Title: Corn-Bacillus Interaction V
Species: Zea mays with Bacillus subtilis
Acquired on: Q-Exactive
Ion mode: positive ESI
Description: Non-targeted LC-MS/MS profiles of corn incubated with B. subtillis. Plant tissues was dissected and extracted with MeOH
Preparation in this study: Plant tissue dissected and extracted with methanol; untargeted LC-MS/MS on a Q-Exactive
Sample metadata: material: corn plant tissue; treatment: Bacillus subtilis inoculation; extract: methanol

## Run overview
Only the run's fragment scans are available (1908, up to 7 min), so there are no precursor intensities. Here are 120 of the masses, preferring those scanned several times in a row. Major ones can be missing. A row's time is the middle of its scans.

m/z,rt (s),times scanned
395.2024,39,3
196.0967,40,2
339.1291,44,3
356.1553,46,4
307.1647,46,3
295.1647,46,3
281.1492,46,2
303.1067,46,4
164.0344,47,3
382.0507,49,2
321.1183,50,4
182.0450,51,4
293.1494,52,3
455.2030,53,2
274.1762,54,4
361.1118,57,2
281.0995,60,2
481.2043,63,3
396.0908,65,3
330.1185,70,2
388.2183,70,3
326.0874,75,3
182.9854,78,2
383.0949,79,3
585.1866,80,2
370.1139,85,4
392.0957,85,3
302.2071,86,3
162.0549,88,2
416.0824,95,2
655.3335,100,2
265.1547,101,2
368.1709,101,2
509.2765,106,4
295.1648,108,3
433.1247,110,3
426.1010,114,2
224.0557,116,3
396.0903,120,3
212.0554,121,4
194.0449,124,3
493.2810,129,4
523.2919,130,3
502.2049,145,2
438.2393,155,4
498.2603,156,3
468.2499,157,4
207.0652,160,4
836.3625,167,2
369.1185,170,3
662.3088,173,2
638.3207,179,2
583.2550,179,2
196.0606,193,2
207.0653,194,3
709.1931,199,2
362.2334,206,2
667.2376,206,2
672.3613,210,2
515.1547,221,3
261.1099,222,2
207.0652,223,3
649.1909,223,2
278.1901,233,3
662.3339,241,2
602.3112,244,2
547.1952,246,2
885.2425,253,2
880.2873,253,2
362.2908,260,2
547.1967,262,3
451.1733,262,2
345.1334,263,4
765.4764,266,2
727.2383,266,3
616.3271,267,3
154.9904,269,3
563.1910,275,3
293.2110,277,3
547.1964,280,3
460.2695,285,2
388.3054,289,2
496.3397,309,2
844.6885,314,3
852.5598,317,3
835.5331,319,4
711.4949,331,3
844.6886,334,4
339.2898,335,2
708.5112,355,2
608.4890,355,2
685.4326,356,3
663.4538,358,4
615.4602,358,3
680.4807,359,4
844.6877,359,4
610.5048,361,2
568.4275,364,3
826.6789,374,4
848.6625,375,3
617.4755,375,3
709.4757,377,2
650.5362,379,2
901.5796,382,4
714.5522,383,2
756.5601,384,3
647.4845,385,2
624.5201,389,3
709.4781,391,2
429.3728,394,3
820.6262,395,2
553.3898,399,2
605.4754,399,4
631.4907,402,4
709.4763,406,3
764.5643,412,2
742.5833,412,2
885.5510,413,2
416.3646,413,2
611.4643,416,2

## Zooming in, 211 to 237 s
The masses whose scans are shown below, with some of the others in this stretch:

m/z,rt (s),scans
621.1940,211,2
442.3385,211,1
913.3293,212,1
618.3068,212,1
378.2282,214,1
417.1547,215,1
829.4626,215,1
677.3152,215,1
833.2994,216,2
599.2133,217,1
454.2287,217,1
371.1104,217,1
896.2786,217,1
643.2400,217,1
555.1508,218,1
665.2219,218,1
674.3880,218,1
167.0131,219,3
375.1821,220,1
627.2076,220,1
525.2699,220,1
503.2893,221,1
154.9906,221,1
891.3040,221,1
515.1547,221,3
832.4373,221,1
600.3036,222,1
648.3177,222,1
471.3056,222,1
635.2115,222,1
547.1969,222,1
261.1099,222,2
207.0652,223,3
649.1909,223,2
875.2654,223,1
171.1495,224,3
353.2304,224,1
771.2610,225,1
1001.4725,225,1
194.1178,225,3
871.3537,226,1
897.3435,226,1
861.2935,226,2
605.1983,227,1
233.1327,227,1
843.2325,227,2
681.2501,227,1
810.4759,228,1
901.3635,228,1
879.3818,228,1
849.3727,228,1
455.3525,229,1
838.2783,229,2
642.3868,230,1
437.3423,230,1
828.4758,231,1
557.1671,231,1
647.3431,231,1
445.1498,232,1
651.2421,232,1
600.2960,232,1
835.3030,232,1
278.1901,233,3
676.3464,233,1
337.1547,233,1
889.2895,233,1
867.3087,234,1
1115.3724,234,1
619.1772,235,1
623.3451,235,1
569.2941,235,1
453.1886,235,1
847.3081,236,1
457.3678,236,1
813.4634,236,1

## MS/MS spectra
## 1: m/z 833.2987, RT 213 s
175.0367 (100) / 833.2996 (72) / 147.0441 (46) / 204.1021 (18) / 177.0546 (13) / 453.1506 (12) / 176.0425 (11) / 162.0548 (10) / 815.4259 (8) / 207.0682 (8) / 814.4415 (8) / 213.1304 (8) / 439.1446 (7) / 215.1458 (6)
Ion C42H50NaO16+, likely [M+Na]+ of C42H50O16; structure open. This scan alone may not settle the call.
Peak formulas, by exact mass:
147.0441 C9H7O2+
175.0367 C8H8NaO3+
177.0546 C10H9O3+
833.2996 C42H50NaO16+ (precursor)
Possible structures for C42H50O16 [M+Na]+ (probability):
COc1cc(C(O)C(CO)Oc2c(OC)cc(C3OCC4C(c5cc(OC)c(OC(CO)C(O)c6ccc(O)c(OC)c6)c(OC)c5)OCC34)cc2OC)ccc1O, p=0.16
COc1cc(C(O)C(CO)Oc2ccc(C(O)C(CO)Oc3c(OC)cc(C4OCC5C(c6cc(OC)c(O)c(OC)c6)OCC45)cc3OC)cc2OC)ccc1O, p=0.04
COc1cc(C(O)C(CO)Oc2c(OC)cc(C(O)C(CO)Oc3c(OC)cc(C4Oc5c(OC)cc(C=CCO)cc5C4CO)cc3OC)cc2OC)ccc1O, p=0.03
COc1cc(C(O)C(CO)Oc2c(OC)cc(C3OCC4C(c5cc(OC)c(OC(CO)C(O)c6cccc(O)c6OC)c(OC)c5)OCC34)cc2OC)ccc1O, p=0.03
none of these, p=0.74

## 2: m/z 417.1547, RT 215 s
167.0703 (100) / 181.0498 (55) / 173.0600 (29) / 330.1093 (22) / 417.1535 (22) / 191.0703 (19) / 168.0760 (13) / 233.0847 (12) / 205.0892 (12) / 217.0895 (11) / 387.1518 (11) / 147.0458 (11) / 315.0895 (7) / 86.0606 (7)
Ion C22H25O8+, likely [M+H]+ of C22H24O8; structure open. This scan alone may not settle the call.
Peak formulas, by exact mass:
167.0703 C9H11O3+
173.0600 C11H9O2+
181.0498 C9H9O4+
191.0703 C11H11O3+
330.1093 C18H18O6+•
417.1535 C22H25O8+ (precursor)
Possible structures (probability):
COc1cc(C2OCC3C(c4cc(OC)c5c(c4)OCO5)OCC23)cc(OC)c1O as [M+H]+, p=0.06
COc1cc(C2OCC3C(c4cc(OC)c(O)c(OC)c4)OCC23)cc(C=O)c1O as [M+H]+, p=0.03
Ciwujiatone, COc1cc(C(=O)C2COC(c3cc(OC)c(O)c(OC)c3)C2CO)cc(OC)c1O as [M+H-H2O]+, p=0.03
1-Acetoxypinoresinol, COc1cc(C2OCC3(OC(C)=O)C(c4ccc(O)c(OC)c4)OCC23)ccc1O as [M+H]+, p=0.03
none of these, p=0.85

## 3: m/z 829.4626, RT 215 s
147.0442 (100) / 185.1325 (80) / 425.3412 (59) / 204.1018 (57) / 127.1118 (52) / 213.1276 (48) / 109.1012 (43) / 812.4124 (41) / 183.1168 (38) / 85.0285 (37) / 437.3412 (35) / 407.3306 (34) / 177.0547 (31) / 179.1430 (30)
Small ions: 127.1118 C8H15O+, 109.1012 C8H13+, 85.0285 C4H5O2+. No formula scored well. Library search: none.

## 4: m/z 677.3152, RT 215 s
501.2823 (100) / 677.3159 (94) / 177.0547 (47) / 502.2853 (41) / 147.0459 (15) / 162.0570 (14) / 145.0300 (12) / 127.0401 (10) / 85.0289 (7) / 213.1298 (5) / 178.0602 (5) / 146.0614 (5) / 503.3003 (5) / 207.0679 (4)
Best ion formula, uncertain: C33H50NaO13+.
Peak formulas, by exact mass:
85.0289 C4H5O2+
177.0547 C10H9O3+
501.2823 C27H42NaO7+
677.3159 C33H50NaO13+ (precursor)

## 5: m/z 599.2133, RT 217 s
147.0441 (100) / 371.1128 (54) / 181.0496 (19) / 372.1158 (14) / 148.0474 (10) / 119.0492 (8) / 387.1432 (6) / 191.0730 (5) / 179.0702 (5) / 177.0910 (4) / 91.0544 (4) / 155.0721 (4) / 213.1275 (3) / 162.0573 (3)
Ion C31H35O12+, likely [M+H]+ of C31H34O12; structure open. Another ion of the same compound would help confirm this.
Peak formulas, by exact mass:
91.0544 C7H7+
119.0492 C8H7O+
147.0441 C9H7O2+
177.0910 C11H13O2+
179.0702 C10H11O3+
181.0496 C9H9O4+
371.1128 C20H19O7+
387.1432 C21H23O7+

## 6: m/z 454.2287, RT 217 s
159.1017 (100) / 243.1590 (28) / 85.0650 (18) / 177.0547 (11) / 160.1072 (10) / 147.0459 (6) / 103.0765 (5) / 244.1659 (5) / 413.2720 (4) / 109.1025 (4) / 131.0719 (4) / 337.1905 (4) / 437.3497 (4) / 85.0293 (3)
Ion C19H36NO11+, likely [M+NH4]+ of C19H32O11; structure open.
Peak formulas, by exact mass:
85.0650 C5H9O+
159.1017 C8H15O3+
177.0547 C10H9O3+
243.1590 C13H23O4+

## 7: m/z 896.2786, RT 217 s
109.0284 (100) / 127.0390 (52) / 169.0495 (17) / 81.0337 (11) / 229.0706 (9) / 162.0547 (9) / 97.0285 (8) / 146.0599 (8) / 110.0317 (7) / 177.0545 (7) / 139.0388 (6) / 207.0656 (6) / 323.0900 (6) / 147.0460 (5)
Best ion formula, uncertain: C40H50NO22+. This scan alone may not settle the call.
Peak formulas, by exact mass:
81.0337 C5H5O+
97.0285 C5H5O2+
109.0284 C6H5O2+
127.0390 C6H7O3+
139.0388 C7H7O3+
162.0547 C9H8NO2+
169.0495 C8H9O4+
177.0545 C10H9O3+
207.0656 C11H11O4+
229.0706 C10H13O6+
323.0900 C19H15O5+

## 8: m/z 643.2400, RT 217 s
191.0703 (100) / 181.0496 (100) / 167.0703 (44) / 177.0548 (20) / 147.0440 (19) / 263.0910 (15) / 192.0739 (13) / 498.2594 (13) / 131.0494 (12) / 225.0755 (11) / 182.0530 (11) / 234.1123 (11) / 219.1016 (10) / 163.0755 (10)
Tentative: HDPP-syringaresinol (C33H38O13, [M+H]+), C1OC(c2cc(OC)c(OC(CO)C(=O)c3cc(OC)c(O)c(OC)c3)c(OC)c2)C2COC(c3cc(OC)c(O)c(OC)c3)C12, or a close isomer.
Peak formulas, by exact mass:
131.0494 C9H7O+
163.0755 C10H11O2+
167.0703 C9H11O3+
181.0496 C9H9O4+
191.0703 C11H11O3+
219.1016 C13H15O3+
225.0755 C11H13O5+
263.0910 C14H15O5+

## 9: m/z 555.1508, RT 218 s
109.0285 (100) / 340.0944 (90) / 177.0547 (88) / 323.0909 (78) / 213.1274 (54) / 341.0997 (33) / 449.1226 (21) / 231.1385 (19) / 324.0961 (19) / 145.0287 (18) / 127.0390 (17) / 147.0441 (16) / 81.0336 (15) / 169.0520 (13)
Best ion formula, uncertain: C28H27O12+.
Peak formulas, by exact mass:
81.0336 C5H5O+
109.0285 C6H5O2+
127.0390 C6H7O3+
145.0287 C9H5O2+
147.0441 C9H7O2+
177.0547 C10H9O3+
213.1274 C15H17O+
231.1385 C15H19O2+
323.0909 C19H15O5+
340.0944 C19H16O6+•
449.1226 C25H21O8+

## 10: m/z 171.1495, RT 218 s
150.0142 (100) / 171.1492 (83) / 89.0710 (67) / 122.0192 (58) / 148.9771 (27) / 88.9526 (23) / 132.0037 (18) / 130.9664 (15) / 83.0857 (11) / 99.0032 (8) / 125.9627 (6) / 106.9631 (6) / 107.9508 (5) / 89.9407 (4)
Best ion formula, uncertain: C9H19N2O+. This spectrum alone may not be enough to confirm it. Much of the strong signal is not assigned to this ion.

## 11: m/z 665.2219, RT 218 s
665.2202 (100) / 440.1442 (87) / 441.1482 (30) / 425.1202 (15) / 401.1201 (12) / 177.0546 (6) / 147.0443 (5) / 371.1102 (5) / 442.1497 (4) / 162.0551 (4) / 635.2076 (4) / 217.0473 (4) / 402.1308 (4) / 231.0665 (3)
Elutes with scan 8, and together they fit one molecule, C33H38O13, as [M+H]+ there and [M+Na]+ here. That would make the ion C33H38NaO13+.
Peak formulas, by exact mass:
147.0443 C9H7O2+
177.0546 C10H9O3+
217.0473 C10H10NaO4+
371.1102 C18H20NaO7+
401.1201 C19H22NaO8+
425.1202 C21H22NaO8+
440.1442 C22H25NaO8+•
635.2076 C32H36NaO12+ (CH2O lost)
665.2202 C33H38NaO13+ (precursor)
Possible structures for C33H38O13 [M+Na]+ (probability):
HDPP-syringaresinol, COc1cc(C(=O)C(CO)Oc2c(OC)cc(C3OCC4C(c5cc(OC)c(O)c(OC)c5)OCC34)cc2OC)cc(OC)c1O (in silico), p=0.23
none of these, p=0.77

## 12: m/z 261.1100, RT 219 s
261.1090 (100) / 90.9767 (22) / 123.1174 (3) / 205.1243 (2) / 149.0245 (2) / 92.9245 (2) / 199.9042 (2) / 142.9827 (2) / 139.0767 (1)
Best ion formula, uncertain: C13H18NaO4+. Another ion of the same compound would help confirm this.

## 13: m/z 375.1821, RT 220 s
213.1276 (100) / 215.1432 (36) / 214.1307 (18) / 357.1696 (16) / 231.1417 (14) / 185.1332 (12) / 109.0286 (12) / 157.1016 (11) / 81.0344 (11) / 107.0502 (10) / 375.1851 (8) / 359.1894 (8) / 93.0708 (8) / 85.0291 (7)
Small ions: 157.1016 C12H13+, 109.0286 C6H5O2+, 85.0291 C4H5O2+. No formula scored well. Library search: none.

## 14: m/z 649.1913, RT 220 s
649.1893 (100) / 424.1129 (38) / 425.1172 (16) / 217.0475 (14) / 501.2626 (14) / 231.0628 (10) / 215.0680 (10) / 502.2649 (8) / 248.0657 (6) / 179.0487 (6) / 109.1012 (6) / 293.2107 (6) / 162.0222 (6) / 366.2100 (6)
Ion C32H34NaO13+, likely [M+Na]+ of C32H34O13; structure open.
Peak formulas, by exact mass:
109.1012 C8H13+
179.0487 C13H7O+
215.0680 C11H12NaO3+
217.0475 C10H10NaO4+
231.0628 C11H12NaO4+
248.0657 C11H13NaO5+•
424.1129 C21H21NaO8+•
649.1893 C32H34NaO13+ (precursor)

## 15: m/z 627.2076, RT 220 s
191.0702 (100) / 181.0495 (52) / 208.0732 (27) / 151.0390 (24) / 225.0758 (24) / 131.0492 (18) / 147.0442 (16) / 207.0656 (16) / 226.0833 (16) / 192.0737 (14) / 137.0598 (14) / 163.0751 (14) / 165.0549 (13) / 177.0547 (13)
Elutes with scan 14, and together they fit one molecule, C32H34O13, as [M+Na]+ there and [M+H]+ here. That would make the ion C32H35O13+.
Peak formulas, by exact mass:
131.0492 C9H7O+
137.0598 C8H9O2+
147.0442 C9H7O2+
151.0390 C8H7O3+
163.0751 C10H11O2+
165.0549 C9H9O3+
177.0547 C10H9O3+
181.0495 C9H9O4+
191.0702 C11H11O3+
207.0656 C11H11O4+
208.0732 C11H12O4+•
225.0758 C11H13O5+
226.0833 C11H14O5+•

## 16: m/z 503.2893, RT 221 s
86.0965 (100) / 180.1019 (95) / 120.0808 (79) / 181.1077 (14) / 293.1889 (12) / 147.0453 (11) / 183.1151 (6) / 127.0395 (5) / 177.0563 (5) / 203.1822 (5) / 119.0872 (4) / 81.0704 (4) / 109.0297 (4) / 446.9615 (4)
Small ions: 127.0395 C6H7O3+, 120.0808 C8H10N+, 86.0965 C5H12N+. Often a marker: 120.0808 (phenylalanine immonium), 86.0965 (leucine or isoleucine immonium); isomers are possible. Formula candidates: C23H43N4O6S+, score 0.08. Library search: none.

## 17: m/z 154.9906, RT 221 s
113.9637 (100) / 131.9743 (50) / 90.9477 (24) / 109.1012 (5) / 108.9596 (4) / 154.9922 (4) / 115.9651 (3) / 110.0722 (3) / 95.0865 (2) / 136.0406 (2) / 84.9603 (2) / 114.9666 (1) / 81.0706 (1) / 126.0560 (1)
Reads as inorganic or metal-containing ion.

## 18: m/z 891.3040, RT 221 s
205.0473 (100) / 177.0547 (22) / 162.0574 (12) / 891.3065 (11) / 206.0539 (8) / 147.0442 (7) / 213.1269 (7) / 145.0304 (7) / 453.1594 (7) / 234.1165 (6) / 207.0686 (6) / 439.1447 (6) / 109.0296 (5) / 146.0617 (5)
Ion C44H52NaO18+, likely [M+Na]+ of C44H52O18; structure open. This scan alone may not settle the call.
Peak formulas, by exact mass:
147.0442 C9H7O2+
177.0547 C10H9O3+
205.0473 C9H10NaO4+
213.1269 C15H17O+
891.3065 C44H52NaO18+ (precursor)
Possible structures for C44H52O18 [M+Na]+ (probability):
COc1cc(C(=O)C(CO)Oc2c(OC)cc(C3OCC4C(c5cc(OC)c(OC(CO)C(O)c6cc(OC)c(O)c(OC)c6)c(OC)c5)OCC34)cc2OC)cc(OC)c1O (in silico), p=0.10
COc1cc(C(=O)C(CO)Oc2c(OC)cc(C(O)C(CO)Oc3c(OC)cc(C4OCC5C(c6cc(OC)c(O)c(OC)c6)OCC45)cc3OC)cc2OC)cc(OC)c1O (in silico), p=0.03
none of these, p=0.87

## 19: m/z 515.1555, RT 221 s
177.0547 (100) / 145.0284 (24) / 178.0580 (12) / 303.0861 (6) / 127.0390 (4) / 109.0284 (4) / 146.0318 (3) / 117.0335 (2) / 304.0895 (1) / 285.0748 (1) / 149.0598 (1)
Ion C26H27O11+, likely [M+H]+ of C26H26O11; structure open. Likely class: Cinnamic acids and derivatives.
Peak formulas, by exact mass:
109.0284 C6H5O2+
127.0390 C6H7O3+
145.0284 C9H5O2+
177.0547 C10H9O3+
303.0861 C16H15O6+
Possible structures for C26H28O12 [M+H-H2O]+ (probability):
COc1cc(C=CC(=O)OC2C(O)C(O)C(O)C(OC(=O)C=Cc3ccc(O)c(OC)c3)C2O)ccc1O, p=0.09
COc1cc(C=CC(=O)OC2C(O)C(O)C(OC(=O)C=Cc3ccc(O)c(OC)c3)C(O)C2O)ccc1O, p=0.06
none of these, p=0.85

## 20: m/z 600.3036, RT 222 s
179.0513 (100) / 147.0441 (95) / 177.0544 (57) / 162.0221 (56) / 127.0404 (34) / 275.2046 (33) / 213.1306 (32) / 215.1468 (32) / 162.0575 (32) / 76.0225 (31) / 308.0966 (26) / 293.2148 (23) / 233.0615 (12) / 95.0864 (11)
Small ions: 95.0864 C7H11+. No formula scored well. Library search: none.

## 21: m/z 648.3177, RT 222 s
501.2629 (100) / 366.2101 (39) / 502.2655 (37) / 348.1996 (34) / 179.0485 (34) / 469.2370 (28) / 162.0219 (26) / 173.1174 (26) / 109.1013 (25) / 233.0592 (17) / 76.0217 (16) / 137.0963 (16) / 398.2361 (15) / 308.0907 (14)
Small ions: 173.1174 C9H17O3+, 137.0963 C9H13O+, 109.1013 C8H13+. No formula scored well. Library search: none.

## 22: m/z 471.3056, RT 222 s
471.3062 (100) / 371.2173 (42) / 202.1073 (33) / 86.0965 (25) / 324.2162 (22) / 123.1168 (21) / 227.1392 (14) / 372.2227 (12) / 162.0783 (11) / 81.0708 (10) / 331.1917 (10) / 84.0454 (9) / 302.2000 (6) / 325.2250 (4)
Best ion formula, uncertain: C24H43N2O7+. This scan alone may not settle the call.
Peak formulas, by exact mass:
81.0708 C6H9+
86.0965 C5H12N+
123.1168 C9H15+
162.0783 C9H10N2O+•
202.1073 C9H16NO4+
227.1392 C11H19N2O3+
324.2162 C18H30NO4+
371.2173 C18H31N2O6+
471.3062 C24H43N2O7+ (precursor)

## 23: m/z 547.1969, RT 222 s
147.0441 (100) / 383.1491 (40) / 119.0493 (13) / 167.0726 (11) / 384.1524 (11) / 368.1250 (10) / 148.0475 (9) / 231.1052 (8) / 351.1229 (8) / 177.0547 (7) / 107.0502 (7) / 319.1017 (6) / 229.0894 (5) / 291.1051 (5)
Ion C31H31O9+, likely [M+H]+ of C31H30O9; structure open.
Peak formulas, by exact mass:
119.0493 C8H7O+
147.0441 C9H7O2+
177.0547 C10H9O3+
319.1017 C13H19O9+
351.1229 C21H19O5+
383.1491 C22H23O6+

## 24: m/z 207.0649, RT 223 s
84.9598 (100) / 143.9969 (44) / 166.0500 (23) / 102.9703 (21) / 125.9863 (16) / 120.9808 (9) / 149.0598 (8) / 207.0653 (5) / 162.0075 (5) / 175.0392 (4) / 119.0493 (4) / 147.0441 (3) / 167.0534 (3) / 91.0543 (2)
Probably not a sample metabolite as such: calcium adduct ion, CaC5H15N2O4+.

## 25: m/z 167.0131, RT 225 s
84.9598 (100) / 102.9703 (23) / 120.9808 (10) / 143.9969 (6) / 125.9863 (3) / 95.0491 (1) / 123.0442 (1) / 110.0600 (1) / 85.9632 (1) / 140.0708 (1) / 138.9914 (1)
Reads as inorganic or metal-containing ion.

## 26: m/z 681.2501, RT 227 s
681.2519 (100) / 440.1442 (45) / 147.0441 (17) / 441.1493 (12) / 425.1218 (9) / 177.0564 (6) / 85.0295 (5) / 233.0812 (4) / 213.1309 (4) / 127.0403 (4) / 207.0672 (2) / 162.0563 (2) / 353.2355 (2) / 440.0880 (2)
[M+Na]+ of C34H42O13; a weak lead is COc1cc(C(OC)C(CO)Oc2c(OC)cc(C3OCC4C(c5cc(OC)c(O)c(OC)c5)OCC34)cc2OC)cc(OC)c1O or something close to it. Likely class: Furanoid lignans.
Peak formulas, by exact mass:
147.0441 C9H7O2+
233.0812 C13H13O4+
440.1442 C22H25NaO8+•
681.2519 C34H42NaO13+ (precursor)
Possible structures for C34H42O13 [M+Na]+ (probability):
COc1cc(C(OC)C(CO)Oc2c(OC)cc(C3OCC4C(c5cc(OC)c(O)c(OC)c5)OCC34)cc2OC)cc(OC)c1O, p=0.34
none of these, p=0.66

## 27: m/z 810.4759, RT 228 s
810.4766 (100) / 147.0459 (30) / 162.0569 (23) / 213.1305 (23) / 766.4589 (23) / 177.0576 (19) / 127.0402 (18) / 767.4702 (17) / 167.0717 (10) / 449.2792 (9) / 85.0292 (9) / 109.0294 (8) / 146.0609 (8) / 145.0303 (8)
Losses from the precursor: HNCO to 767.4702. Small ions: 85.0292 C4H5O2+. No formula scored well. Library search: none.

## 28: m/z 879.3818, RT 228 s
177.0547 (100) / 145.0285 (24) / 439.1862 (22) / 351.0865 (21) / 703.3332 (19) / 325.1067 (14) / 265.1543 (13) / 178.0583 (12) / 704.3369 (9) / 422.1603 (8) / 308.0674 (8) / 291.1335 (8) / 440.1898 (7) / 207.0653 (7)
Ion C48H55N4O12+, likely [M+H]+ of C48H54N4O12; structure open.
Peak formulas, by exact mass:
145.0285 C9H5O2+
177.0547 C10H9O3+
207.0653 C11H11O4+
265.1543 C14H21N2O3+
291.1335 C15H19N2O4+
308.0674 C16H10N3O4+
422.1603 C24H24NO6+
439.1862 C24H27N2O6+
703.3332 C38H47N4O9+

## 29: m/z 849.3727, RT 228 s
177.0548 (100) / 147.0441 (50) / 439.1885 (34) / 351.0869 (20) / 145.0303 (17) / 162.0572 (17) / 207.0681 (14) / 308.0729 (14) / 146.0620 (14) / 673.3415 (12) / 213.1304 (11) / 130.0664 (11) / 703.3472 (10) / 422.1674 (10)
Best ion formula, uncertain: C47H53N4O11+. This scan alone may not settle the call.
Peak formulas, by exact mass:
147.0441 C9H7O2+
177.0548 C10H9O3+
207.0681 C14H9NO+•
308.0729 C9H14N3O9+

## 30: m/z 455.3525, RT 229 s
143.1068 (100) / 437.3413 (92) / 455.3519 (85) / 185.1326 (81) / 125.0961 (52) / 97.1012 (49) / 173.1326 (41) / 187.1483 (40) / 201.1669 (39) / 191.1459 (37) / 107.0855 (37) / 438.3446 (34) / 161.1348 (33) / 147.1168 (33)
The ion is C30H47O3+.
Peak formulas, by exact mass:
97.1012 C7H13+
107.0855 C8H11+
125.0961 C8H13O+
143.1068 C8H15O2+
147.1168 C11H15+
173.1326 C13H17+
185.1326 C14H17+
187.1483 C14H19+
437.3413 C30H45O2+ (H2O lost)
455.3519 C30H47O3+ (precursor)

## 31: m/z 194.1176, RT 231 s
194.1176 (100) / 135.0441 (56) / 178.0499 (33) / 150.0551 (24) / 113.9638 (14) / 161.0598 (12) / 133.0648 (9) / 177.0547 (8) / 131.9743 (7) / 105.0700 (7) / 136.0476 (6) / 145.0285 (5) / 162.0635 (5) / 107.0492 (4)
Ion C11H16NO2+, likely [M+H]+ of C11H15NO2; structure open.
Peak formulas, by exact mass:
105.0700 C8H9+ (C3H7NO2 lost)
107.0492 C7H7O+ (C4H9NO lost)
133.0648 C9H9O+ (C2H7NO lost)
135.0441 C8H7O2+ (C3H9N lost)
150.0551 C8H8NO2+ (C3H8 lost)
194.1176 C11H16NO2+ (precursor)

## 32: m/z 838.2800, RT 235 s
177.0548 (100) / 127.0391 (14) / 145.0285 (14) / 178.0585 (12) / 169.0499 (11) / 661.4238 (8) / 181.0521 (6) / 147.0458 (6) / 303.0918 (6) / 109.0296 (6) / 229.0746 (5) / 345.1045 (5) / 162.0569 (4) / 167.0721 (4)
[M+NH4]+ of C38H44O20: Smiglaside C (Not validated), COc1cc(C=CC(=O)OCC2OC(CO)(OC3OC(COC(C)=O)C(OC(C)=O)C(O)C3OC(C)=O)C(OC(=O)C=Cc3ccc(O)c(OC)c3)C2O)ccc1O, or an isomer much like it. Likely class: Carboxylic acids and derivatives.
Peak formulas, by exact mass:
127.0391 C6H7O3+
145.0285 C9H5O2+
169.0499 C8H9O4+
177.0548 C10H9O3+
303.0918 C9H19O11+
345.1045 C11H21O12+
Possible structures for C38H44O20 [M+NH4]+ (probability):
Smiglaside C (Not validated), COc1cc(C=CC(=O)OCC2OC(CO)(OC3OC(COC(C)=O)C(OC(C)=O)C(O)C3OC(C)=O)C(OC(=O)C=Cc3ccc(O)c(OC)c3)C2O)ccc1O, p=0.33
COc1cc(C=CC(=O)OCC2OC(COC(C)=O)(OC3OC(COC(C)=O)C(O)C(O)C3O)C(OC(=O)C=Cc3ccc(O)c(OC)c3)C2OC(C)=O)ccc1O, p=0.03
none of these, p=0.64

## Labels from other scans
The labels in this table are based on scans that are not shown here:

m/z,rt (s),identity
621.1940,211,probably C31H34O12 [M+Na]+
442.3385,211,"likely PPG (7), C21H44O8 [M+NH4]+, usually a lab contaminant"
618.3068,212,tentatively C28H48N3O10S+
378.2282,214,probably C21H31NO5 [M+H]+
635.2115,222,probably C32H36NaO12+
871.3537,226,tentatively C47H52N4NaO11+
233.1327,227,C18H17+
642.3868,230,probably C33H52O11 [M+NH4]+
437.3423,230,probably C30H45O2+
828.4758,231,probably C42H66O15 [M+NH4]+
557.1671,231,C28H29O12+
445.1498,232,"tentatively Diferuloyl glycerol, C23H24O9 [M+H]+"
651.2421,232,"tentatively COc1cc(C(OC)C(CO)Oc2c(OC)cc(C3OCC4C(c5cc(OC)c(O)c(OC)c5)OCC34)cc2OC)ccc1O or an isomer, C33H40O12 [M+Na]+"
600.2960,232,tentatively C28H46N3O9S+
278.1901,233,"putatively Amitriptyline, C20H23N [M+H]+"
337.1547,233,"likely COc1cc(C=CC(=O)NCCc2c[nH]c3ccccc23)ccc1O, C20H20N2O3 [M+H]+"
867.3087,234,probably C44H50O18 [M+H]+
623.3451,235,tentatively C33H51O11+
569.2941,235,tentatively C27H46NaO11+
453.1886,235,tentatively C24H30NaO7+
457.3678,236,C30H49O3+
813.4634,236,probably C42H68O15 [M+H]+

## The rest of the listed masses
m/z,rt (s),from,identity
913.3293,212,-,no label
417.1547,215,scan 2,probably C22H24O8 [M+H]+
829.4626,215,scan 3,no label
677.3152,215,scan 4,tentatively C33H50NaO13+
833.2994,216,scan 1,probably C42H50O16 [M+Na]+
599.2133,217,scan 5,probably C31H34O12 [M+H]+
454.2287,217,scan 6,probably C19H32O11 [M+NH4]+
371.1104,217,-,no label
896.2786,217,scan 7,tentatively C40H50NO22+
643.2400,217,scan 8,"tentatively HDPP-syringaresinol or an isomer, C33H38O13 [M+H]+"
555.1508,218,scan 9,tentatively C28H27O12+
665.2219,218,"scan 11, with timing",probably [M+Na]+ of the molecule that gives 643.2400 (tentatively HDPP-syringaresinol or an isomer)
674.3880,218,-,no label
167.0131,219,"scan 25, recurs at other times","probably an inorganic or metal-containing ion (perhaps background, or a peak's tail)"
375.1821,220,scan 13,no label
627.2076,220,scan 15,probably C32H34O13 [M+H]+
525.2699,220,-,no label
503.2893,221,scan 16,no label
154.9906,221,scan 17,probably an inorganic or metal-containing ion
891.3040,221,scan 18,probably C44H52O18 [M+Na]+
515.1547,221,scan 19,probably C26H26O11 [M+H]+
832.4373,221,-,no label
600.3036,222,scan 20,no label
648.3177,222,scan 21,no label
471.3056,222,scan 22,tentatively C24H43N2O7+
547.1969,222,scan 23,probably C31H30O9 [M+H]+
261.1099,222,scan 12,tentatively C13H18NaO4+
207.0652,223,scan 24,probably a calcium adduct ion
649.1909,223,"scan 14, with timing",probably [M+Na]+ of the molecule that gives 627.2076 (C32H34O13)
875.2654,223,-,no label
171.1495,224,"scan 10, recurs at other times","tentatively C9H19N2O+ (the spectrum may be mixed) (perhaps background, or a peak's tail)"
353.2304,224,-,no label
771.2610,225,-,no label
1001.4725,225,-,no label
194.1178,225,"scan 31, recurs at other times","probably C11H15NO2 [M+H]+ (perhaps background, or a peak's tail)"
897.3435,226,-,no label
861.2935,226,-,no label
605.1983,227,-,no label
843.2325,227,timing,probably [M+Na]+ of the molecule that gives 838.2783 (Smiglaside C (Not validated) or an isomer)
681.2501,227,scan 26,"tentatively COc1cc(C(OC)C(CO)Oc2c(OC)cc(C3OCC4C(c5cc(OC)c(O)c(OC)c5)OCC34)cc2OC)cc(OC)c1O or an isomer, C34H42O13 [M+Na]+"
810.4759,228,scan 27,no label
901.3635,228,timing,probably [M+Na]+ of the molecule that gives 879.3818 (C48H54N4O12)
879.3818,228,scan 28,probably C48H54N4O12 [M+H]+
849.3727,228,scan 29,tentatively C47H53N4O11+
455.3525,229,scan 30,C30H47O3+
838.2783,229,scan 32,"Smiglaside C (Not validated) or an isomer, C38H44O20 [M+NH4]+"
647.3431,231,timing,probably [M+Na]+ of the molecule that gives 642.3868 (C33H52O11)
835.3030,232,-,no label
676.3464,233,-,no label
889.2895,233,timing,probably [M+Na]+ of the molecule that gives 867.3087 (C44H50O18)
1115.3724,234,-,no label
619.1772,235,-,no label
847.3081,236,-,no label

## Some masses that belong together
- At 217 s, 2 masses probably come from one molecule, tentatively HDPP-syringaresinol or an isomer (C33H38O13): 643.2400 [M+H]+ and 665.2219 [M+Na]+.
- At 220 s, 2 masses probably come from one molecule, C32H34O13: 627.2076 [M+H]+ and 649.1909 [M+Na]+.
- At 228 s, 2 masses probably come from one molecule, C48H54N4O12: 879.3818 [M+H]+ and 901.3635 [M+Na]+.
- At 229 s, 2 masses probably come from one molecule, Smiglaside C (Not validated) or an isomer (C38H44O20): 838.2783 [M+NH4]+ and 843.2325 [M+Na]+.
- At 230 s, 2 masses probably come from one molecule, C33H52O11: 642.3868 [M+NH4]+ and 647.3431 [M+Na]+.
- At 234 s, 2 masses probably come from one molecule, C44H50O18: 867.3087 [M+H]+ and 889.2895 [M+Na]+.